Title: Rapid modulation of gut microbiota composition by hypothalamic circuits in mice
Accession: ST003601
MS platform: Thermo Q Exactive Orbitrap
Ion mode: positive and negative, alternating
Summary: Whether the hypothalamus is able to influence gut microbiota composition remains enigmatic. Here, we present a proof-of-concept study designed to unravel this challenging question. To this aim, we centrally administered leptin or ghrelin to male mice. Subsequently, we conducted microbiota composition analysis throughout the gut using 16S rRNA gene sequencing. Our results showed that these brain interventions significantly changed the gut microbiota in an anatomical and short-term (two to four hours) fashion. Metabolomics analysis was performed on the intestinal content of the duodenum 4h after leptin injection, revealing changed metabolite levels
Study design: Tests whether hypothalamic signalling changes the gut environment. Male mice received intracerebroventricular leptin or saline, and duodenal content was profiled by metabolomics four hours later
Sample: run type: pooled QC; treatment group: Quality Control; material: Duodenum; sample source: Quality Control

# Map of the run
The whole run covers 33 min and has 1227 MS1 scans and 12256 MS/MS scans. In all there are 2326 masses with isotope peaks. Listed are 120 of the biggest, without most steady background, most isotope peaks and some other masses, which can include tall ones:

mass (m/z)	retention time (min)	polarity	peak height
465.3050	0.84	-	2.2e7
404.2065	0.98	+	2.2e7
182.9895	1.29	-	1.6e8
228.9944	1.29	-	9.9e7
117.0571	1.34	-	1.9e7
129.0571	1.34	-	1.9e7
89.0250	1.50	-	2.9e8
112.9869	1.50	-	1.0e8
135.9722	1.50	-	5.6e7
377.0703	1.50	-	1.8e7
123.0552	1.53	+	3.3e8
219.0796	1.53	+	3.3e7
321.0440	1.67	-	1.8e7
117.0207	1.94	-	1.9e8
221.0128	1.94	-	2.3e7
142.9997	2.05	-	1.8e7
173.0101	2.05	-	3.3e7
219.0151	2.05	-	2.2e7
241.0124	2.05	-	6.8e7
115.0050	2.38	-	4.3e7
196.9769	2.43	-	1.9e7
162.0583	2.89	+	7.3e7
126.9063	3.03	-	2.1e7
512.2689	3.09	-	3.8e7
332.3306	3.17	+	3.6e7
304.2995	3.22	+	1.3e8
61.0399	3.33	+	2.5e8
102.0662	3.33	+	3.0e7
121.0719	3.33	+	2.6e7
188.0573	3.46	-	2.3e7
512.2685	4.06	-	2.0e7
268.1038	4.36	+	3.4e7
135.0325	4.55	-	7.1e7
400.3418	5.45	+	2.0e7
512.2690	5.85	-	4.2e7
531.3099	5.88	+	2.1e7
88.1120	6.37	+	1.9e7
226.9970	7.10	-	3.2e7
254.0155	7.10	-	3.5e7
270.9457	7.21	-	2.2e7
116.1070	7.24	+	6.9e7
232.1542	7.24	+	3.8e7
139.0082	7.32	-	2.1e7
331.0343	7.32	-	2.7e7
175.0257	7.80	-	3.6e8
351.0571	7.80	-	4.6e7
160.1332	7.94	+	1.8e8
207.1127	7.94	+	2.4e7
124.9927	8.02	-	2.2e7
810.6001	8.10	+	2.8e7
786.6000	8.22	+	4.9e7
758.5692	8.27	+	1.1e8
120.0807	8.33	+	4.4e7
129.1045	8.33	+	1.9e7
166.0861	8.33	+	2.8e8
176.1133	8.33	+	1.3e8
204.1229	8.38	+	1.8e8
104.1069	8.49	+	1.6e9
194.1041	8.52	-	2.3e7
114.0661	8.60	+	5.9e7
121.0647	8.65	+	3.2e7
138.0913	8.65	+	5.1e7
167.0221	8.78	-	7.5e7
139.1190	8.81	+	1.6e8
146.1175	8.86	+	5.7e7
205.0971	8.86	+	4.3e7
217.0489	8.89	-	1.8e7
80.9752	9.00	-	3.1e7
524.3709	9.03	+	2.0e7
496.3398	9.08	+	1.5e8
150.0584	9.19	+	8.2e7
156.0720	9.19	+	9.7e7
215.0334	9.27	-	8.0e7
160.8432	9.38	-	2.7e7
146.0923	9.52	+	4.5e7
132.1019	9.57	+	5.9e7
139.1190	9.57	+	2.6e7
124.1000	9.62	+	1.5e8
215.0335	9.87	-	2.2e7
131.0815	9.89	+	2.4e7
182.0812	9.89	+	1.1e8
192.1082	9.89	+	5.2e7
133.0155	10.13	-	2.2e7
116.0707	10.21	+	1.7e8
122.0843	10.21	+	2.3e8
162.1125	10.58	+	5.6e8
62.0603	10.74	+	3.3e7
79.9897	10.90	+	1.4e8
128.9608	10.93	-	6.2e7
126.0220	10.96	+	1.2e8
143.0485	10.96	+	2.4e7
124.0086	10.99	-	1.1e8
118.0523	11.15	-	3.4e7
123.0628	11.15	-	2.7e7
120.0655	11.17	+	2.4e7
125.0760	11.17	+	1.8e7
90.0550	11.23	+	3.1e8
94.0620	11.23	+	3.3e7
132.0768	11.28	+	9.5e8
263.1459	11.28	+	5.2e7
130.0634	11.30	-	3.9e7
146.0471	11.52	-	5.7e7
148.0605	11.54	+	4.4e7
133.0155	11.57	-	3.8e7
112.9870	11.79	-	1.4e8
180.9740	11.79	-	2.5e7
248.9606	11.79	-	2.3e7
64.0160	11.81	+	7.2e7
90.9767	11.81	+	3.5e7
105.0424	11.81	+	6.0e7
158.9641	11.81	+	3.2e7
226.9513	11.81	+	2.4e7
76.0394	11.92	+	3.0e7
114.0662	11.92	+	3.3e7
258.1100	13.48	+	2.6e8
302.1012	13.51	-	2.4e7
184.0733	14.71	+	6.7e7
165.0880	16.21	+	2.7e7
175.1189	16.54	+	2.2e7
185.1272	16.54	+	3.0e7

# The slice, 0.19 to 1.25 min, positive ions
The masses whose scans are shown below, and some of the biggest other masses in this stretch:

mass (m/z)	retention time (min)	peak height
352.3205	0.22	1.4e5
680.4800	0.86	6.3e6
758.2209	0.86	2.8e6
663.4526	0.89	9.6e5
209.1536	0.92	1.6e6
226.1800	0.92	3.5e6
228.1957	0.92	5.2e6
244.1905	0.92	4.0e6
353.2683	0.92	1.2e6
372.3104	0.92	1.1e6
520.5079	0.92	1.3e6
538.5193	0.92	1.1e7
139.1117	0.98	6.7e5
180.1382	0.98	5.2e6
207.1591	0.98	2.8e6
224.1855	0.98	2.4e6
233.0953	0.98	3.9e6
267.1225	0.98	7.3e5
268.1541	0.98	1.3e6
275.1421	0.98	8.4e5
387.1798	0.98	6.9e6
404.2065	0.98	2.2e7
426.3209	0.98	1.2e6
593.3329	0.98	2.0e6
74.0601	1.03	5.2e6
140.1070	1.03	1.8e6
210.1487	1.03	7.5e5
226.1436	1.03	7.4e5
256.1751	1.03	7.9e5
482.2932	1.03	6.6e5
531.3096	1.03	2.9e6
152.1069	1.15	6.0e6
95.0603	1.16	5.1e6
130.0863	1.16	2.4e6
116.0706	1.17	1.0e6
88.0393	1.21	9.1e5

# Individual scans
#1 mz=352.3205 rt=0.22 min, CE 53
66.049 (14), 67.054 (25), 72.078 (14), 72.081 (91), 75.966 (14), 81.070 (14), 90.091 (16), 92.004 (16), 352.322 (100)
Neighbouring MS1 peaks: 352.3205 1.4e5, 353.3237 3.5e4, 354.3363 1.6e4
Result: Tentative composition C22H42NO2+. Estimated probability 0.66.
Chance of each structure for C22H41NO2 [M+H]+: 2-(dimethylamino)ethyl (9Z,12Z)-octadeca-9,12-dienoate, CCCCCC=CCC=CCCCCCCCC(=O)OCCN(C)C: 6% | other: 94%
Peak formulas, by exact mass: 67.054 = C5H7+ | 72.081 = C4H10N+ | 81.070 = C6H9+ | 90.091 = C4H12NO+ | 352.322 = C22H42NO2+ (precursor)

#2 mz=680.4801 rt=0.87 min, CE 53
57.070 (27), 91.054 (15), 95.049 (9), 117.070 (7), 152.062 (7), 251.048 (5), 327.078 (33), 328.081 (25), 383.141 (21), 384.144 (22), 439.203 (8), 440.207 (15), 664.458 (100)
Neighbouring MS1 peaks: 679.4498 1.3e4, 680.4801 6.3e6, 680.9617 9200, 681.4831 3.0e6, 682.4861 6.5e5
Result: Tentative composition C42H67NO4P+.

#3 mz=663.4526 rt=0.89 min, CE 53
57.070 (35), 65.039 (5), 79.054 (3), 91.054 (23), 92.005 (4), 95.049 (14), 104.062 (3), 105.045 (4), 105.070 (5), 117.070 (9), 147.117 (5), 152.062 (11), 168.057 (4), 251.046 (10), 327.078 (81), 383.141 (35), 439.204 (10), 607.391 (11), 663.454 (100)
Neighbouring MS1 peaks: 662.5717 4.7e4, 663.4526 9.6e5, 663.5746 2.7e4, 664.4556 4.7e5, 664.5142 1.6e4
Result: Ion formula C42H64O4P+; adduct and structure open. Estimated probability 0.92. Class: Organic phosphoric acids and derivatives.
Peak formulas, by exact mass: 57.070 = C4H9+ | 65.039 = C5H5+ | 79.054 = C6H7+ | 91.054 = C7H7+ | 95.049 = C6H7O+ | 105.070 = C8H9+ | 117.070 = C9H9+ | 147.117 = C11H15+ | 152.062 = C12H8+• | 251.046 = C12H12O4P+ | 327.078 = C18H16O4P+ | 383.141 = C22H24O4P+ | 439.204 = C26H32O4P+ | 607.391 = C38H56O4P+ (C4H8 lost) | 663.454 = C42H64O4P+ (precursor)

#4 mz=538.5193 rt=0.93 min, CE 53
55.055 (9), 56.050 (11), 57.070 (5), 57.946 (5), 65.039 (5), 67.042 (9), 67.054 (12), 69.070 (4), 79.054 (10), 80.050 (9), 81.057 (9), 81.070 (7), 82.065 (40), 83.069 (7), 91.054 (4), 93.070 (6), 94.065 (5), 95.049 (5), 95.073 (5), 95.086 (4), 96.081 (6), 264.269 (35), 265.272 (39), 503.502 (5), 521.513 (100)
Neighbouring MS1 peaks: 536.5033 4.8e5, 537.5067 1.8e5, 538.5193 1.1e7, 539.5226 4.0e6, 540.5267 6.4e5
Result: Ion formula C34H68NO3+; adduct and structure open.

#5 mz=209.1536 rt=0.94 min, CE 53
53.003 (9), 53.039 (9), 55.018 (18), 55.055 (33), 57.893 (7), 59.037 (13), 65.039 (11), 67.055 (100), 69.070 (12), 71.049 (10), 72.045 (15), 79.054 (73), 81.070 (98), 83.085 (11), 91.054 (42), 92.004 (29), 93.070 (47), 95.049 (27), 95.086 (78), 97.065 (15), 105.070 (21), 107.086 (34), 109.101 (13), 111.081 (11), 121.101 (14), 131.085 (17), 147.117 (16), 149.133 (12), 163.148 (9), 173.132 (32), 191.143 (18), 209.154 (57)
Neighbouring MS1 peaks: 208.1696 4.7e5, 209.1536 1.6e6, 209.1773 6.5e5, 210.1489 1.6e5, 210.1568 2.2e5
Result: Ion formula C13H21O2+; adduct and structure open. Estimated probability 1.00.
Peak formulas, by exact mass: 53.003 = C3HO+ | 53.039 = C4H5+ | 55.018 = C3H3O+ | 55.055 = C4H7+ | 65.039 = C5H5+ | 67.055 = C5H7+ | 69.070 = C5H9+ | 71.049 = C4H7O+ | 79.054 = C6H7+ | 81.070 = C6H9+ | 83.085 = C6H11+ | 91.054 = C7H7+ | 93.070 = C7H9+ | 95.049 = C6H7O+ | 95.086 = C7H11+ | 97.065 = C6H9O+ | 105.070 = C8H9+ | 107.086 = C8H11+ | 109.101 = C8H13+ | 111.081 = C7H11O+ (C6H10O lost) | 121.101 = C9H13+ (C4H8O2 lost) | 131.085 = C10H11+ | 147.117 = C11H15+ (C2H6O2 lost) | 149.133 = C11H17+ (C2H4O2 lost) | 163.148 = C12H19+ (CH2O2 lost) | 173.132 = C13H17+ (2 H2O lost) | 191.143 = C13H19O+ (H2O lost) | 209.154 = C13H21O2+ (precursor)

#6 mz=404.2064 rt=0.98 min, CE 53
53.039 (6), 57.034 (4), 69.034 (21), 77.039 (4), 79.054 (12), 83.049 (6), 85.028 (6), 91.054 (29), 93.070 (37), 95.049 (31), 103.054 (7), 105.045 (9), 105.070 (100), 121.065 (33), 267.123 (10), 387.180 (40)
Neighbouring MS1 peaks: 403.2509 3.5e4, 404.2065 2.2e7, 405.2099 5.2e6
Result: Likely formula C22H26O6 ([M+NH4]+, ion C22H30NO6+). Estimated probability 0.94.
Chance of each structure for C22H26O6 [M+NH4]+: Cc1ccc(C2OC3COC(c4ccc(C)cc4)OC3C(C(O)CO)O2)cc1: 47% | Cc1cccc(C2OC3COC(c4cccc(C)c4)OC3C(C(O)CO)O2)c1: 6% | Cc1ccccc1C1OC2COC(c3ccccc3C)OC2C(C(O)CO)O1: 5% | Cc1ccc(C2OCC(C3OC(c4ccc(C)cc4)OC3C(O)CO)O2)cc1: 4% | other: 38%
Peak formulas, by exact mass: 53.039 = C4H5+ | 57.034 = C3H5O+ | 69.034 = C4H5O+ | 77.039 = C6H5+ | 79.054 = C6H7+ | 83.049 = C5H7O+ | 85.028 = C4H5O2+ | 91.054 = C7H7+ | 93.070 = C7H9+ | 95.049 = C6H7O+ | 103.054 = C8H7+ | 105.070 = C8H9+ | 121.065 = C8H9O+ | 267.123 = C14H19O5+ | 387.180 = C22H27O6+ (NH3 lost)

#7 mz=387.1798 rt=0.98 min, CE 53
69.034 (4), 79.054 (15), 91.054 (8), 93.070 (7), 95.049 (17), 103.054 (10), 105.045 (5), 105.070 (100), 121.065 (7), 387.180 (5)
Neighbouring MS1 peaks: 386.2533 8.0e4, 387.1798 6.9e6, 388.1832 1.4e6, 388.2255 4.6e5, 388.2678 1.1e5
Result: Elutes with scan 6, and together they fit one molecule, C22H26O6, as [M+NH4]+ there and [M+H]+ here. That would make the ion C22H27O6+.
Chance of each structure for C22H26O6 [M+H]+: Cc1ccc(C2OC3COC(c4ccc(C)cc4)OC3C(C(O)CO)O2)cc1: 46% | Cc1ccccc1C1(C)OC2COC(c3ccccc3)OC2C(C(O)CO)O1: 5% | Cc1ccc(C2OCC(C3OC(c4ccc(C)cc4)OC3C(O)CO)O2)cc1: 4% | Cc1ccc(C2OCC(C(O)C(O)C3COC(c4ccc(C)cc4)O3)O2)cc1: 3% | Cc1ccc(COC2OC3COC(c4ccc(C)cc4)OC3C(O)C2O)cc1: 3% | other: 39%
Peak formulas, by exact mass: 69.034 = C4H5O+ | 79.054 = C6H7+ | 91.054 = C7H7+ | 93.070 = C7H9+ | 95.049 = C6H7O+ | 103.054 = C8H7+ | 105.070 = C8H9+ | 121.065 = C8H9O+ | 387.180 = C22H27O6+ (precursor)

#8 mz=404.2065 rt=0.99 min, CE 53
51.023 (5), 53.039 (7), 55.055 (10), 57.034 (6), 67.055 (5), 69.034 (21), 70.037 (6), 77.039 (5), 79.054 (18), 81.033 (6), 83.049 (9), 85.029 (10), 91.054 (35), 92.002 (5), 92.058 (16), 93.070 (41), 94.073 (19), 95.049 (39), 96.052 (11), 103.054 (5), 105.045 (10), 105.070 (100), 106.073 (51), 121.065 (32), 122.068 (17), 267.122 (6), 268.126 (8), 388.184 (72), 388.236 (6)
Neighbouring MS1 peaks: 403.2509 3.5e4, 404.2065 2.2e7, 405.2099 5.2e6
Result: Likely formula C22H26O6 ([M+NH4]+, ion C22H30NO6+). Estimated probability 0.92.
Chance of each structure for C22H26O6 [M+NH4]+: Cc1ccc(C2OC3COC(c4ccc(C)cc4)OC3C(C(O)CO)O2)cc1: 32% | CC1(c2ccccc2)OC2COC(C)(c3ccccc3)OC2C(C(O)CO)O1: 6% | Cc1ccccc1C1OC2COC(c3ccccc3C)OC2C(C(O)CO)O1: 5% | Cc1ccc(C2OCC(C(O)C(O)C3COC(c4ccc(C)cc4)O3)O2)cc1: 4% | Cc1ccc(C2OCC(C3OC(c4ccc(C)cc4)OC3C(O)CO)O2)cc1: 4% | other: 49%
Peak formulas, by exact mass: 51.023 = C4H3+ | 53.039 = C4H5+ | 55.055 = C4H7+ | 57.034 = C3H5O+ | 67.055 = C5H7+ | 69.034 = C4H5O+ | 77.039 = C6H5+ | 79.054 = C6H7+ | 81.033 = C5H5O+ | 83.049 = C5H7O+ | 85.029 = C4H5O2+ | 91.054 = C7H7+ | 93.070 = C7H9+ | 95.049 = C6H7O+ | 103.054 = C8H7+ | 105.070 = C8H9+ | 121.065 = C8H9O+ | 267.122 = C14H19O5+

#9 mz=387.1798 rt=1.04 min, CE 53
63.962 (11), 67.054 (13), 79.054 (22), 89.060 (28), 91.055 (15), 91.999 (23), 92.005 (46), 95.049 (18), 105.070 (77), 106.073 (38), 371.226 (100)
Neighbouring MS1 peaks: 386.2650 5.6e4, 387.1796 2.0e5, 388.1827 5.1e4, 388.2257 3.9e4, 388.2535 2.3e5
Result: Appears at about the same time as scan 6, and together they fit one molecule, C22H26O6, as [M+NH4]+ there and [M+H]+ here. That would make the ion C22H27O6+.

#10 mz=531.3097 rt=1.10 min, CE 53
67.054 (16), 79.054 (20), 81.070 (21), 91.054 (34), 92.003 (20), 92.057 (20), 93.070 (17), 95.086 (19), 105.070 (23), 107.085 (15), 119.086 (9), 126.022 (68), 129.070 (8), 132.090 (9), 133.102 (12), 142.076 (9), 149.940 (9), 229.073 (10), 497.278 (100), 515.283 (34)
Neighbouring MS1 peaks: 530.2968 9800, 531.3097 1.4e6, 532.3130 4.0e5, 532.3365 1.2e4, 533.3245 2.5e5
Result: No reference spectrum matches. No formula scored well.

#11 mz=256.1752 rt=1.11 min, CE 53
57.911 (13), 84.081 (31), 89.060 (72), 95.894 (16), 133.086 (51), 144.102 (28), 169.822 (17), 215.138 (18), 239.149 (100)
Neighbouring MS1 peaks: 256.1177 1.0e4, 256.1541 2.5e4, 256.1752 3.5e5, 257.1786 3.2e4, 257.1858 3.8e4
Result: Ion formula C10H26NO6+; adduct and structure open. Estimated probability 0.99.
Peak formulas, by exact mass: 89.060 = C4H9O2+ | 133.086 = C6H13O3+ | 239.149 = C10H23O6+ (NH3 lost)

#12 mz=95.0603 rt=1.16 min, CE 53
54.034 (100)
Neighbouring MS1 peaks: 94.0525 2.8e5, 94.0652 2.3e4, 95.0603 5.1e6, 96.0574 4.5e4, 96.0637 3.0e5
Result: Ion formula C5H7N2+; adduct and structure open. Estimated probability 1.00.
Peak formulas, by exact mass: 54.034 = C3H4N+ (C2H3N lost)

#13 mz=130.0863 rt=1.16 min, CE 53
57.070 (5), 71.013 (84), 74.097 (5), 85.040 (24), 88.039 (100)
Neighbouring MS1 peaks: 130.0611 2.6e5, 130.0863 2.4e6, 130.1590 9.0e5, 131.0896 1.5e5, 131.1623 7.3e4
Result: Ion formula C6H12NO2+; adduct and structure open. Estimated probability 1.00.
Peak formulas, by exact mass: 57.070 = C4H9+ (C2H3NO2 lost) | 71.013 = C3H3O2+ (C3H9N lost) | 74.097 = C4H12N+ (C2O2 lost) | 88.039 = C3H6NO2+ (C3H6 lost)

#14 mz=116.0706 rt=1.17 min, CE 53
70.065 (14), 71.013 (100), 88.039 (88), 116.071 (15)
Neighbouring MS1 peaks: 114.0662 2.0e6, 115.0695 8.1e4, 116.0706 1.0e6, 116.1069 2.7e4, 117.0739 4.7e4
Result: Likely formula C5H9NO2 ([M+H]+, ion C5H10NO2+). Estimated probability 0.97.
Peak formulas, by exact mass: 70.065 = C4H8N+ (CH2O2 lost) | 71.013 = C3H3O2+ (C2H7N lost) | 88.039 = C3H6NO2+ (C2H4 lost) | 116.071 = C5H10NO2+ (precursor)

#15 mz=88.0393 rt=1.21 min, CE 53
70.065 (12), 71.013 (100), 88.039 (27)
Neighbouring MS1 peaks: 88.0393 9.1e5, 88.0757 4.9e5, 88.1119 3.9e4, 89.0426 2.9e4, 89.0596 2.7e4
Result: Ion formula C3H6NO2+; adduct and structure open. Estimated probability 1.00.
Peak formulas, by exact mass: 71.013 = C3H3O2+ (NH3 lost) | 88.039 = C3H6NO2+ (precursor)

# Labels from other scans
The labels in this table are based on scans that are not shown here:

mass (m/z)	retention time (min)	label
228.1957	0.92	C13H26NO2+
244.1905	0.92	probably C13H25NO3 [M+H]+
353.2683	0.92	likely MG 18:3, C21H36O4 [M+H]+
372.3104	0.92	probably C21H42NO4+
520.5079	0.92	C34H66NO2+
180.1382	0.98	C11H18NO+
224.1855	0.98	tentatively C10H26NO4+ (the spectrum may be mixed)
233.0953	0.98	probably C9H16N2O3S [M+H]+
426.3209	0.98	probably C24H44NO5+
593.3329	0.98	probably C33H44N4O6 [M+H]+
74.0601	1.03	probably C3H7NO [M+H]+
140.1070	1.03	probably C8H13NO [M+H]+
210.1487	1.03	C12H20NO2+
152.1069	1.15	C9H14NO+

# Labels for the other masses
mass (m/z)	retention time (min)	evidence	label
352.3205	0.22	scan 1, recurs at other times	tentatively C22H42NO2+ (perhaps background, or a peak's tail)
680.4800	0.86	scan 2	tentatively C42H67NO4P+
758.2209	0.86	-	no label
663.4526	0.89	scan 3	C42H64O4P+
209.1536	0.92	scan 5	C13H21O2+
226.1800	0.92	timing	probably [M+H-H2O]+ of the molecule that gives 244.1905 (C13H25NO3)
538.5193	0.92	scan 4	probably C34H68NO3+
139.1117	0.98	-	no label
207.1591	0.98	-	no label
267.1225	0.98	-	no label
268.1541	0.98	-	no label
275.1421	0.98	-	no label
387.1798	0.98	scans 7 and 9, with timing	probably [M+H]+ of the molecule that gives 404.2065 (C22H26O6)
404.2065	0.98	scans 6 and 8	probably C22H26O6 [M+NH4]+
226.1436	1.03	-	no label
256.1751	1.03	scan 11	C10H26NO6+
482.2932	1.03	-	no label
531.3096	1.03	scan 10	no label
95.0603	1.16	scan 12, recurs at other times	C5H7N2+ (perhaps background, or a peak's tail)
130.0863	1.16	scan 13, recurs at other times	C6H12NO2+ (perhaps background, or a peak's tail)
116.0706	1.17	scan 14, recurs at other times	probably C5H9NO2 [M+H]+ (perhaps background, or a peak's tail)
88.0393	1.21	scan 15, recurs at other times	C3H6NO2+ (perhaps background, or a peak's tail)

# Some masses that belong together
- At 0.92 min, 2 masses probably come from one molecule, C13H25NO3: 244.1905 [M+H]+ and 226.1800 [M+H-H2O]+.
- At 0.98 min, 2 masses probably come from one molecule, C22H26O6: 404.2065 [M+NH4]+ and 387.1798 [M+H]+.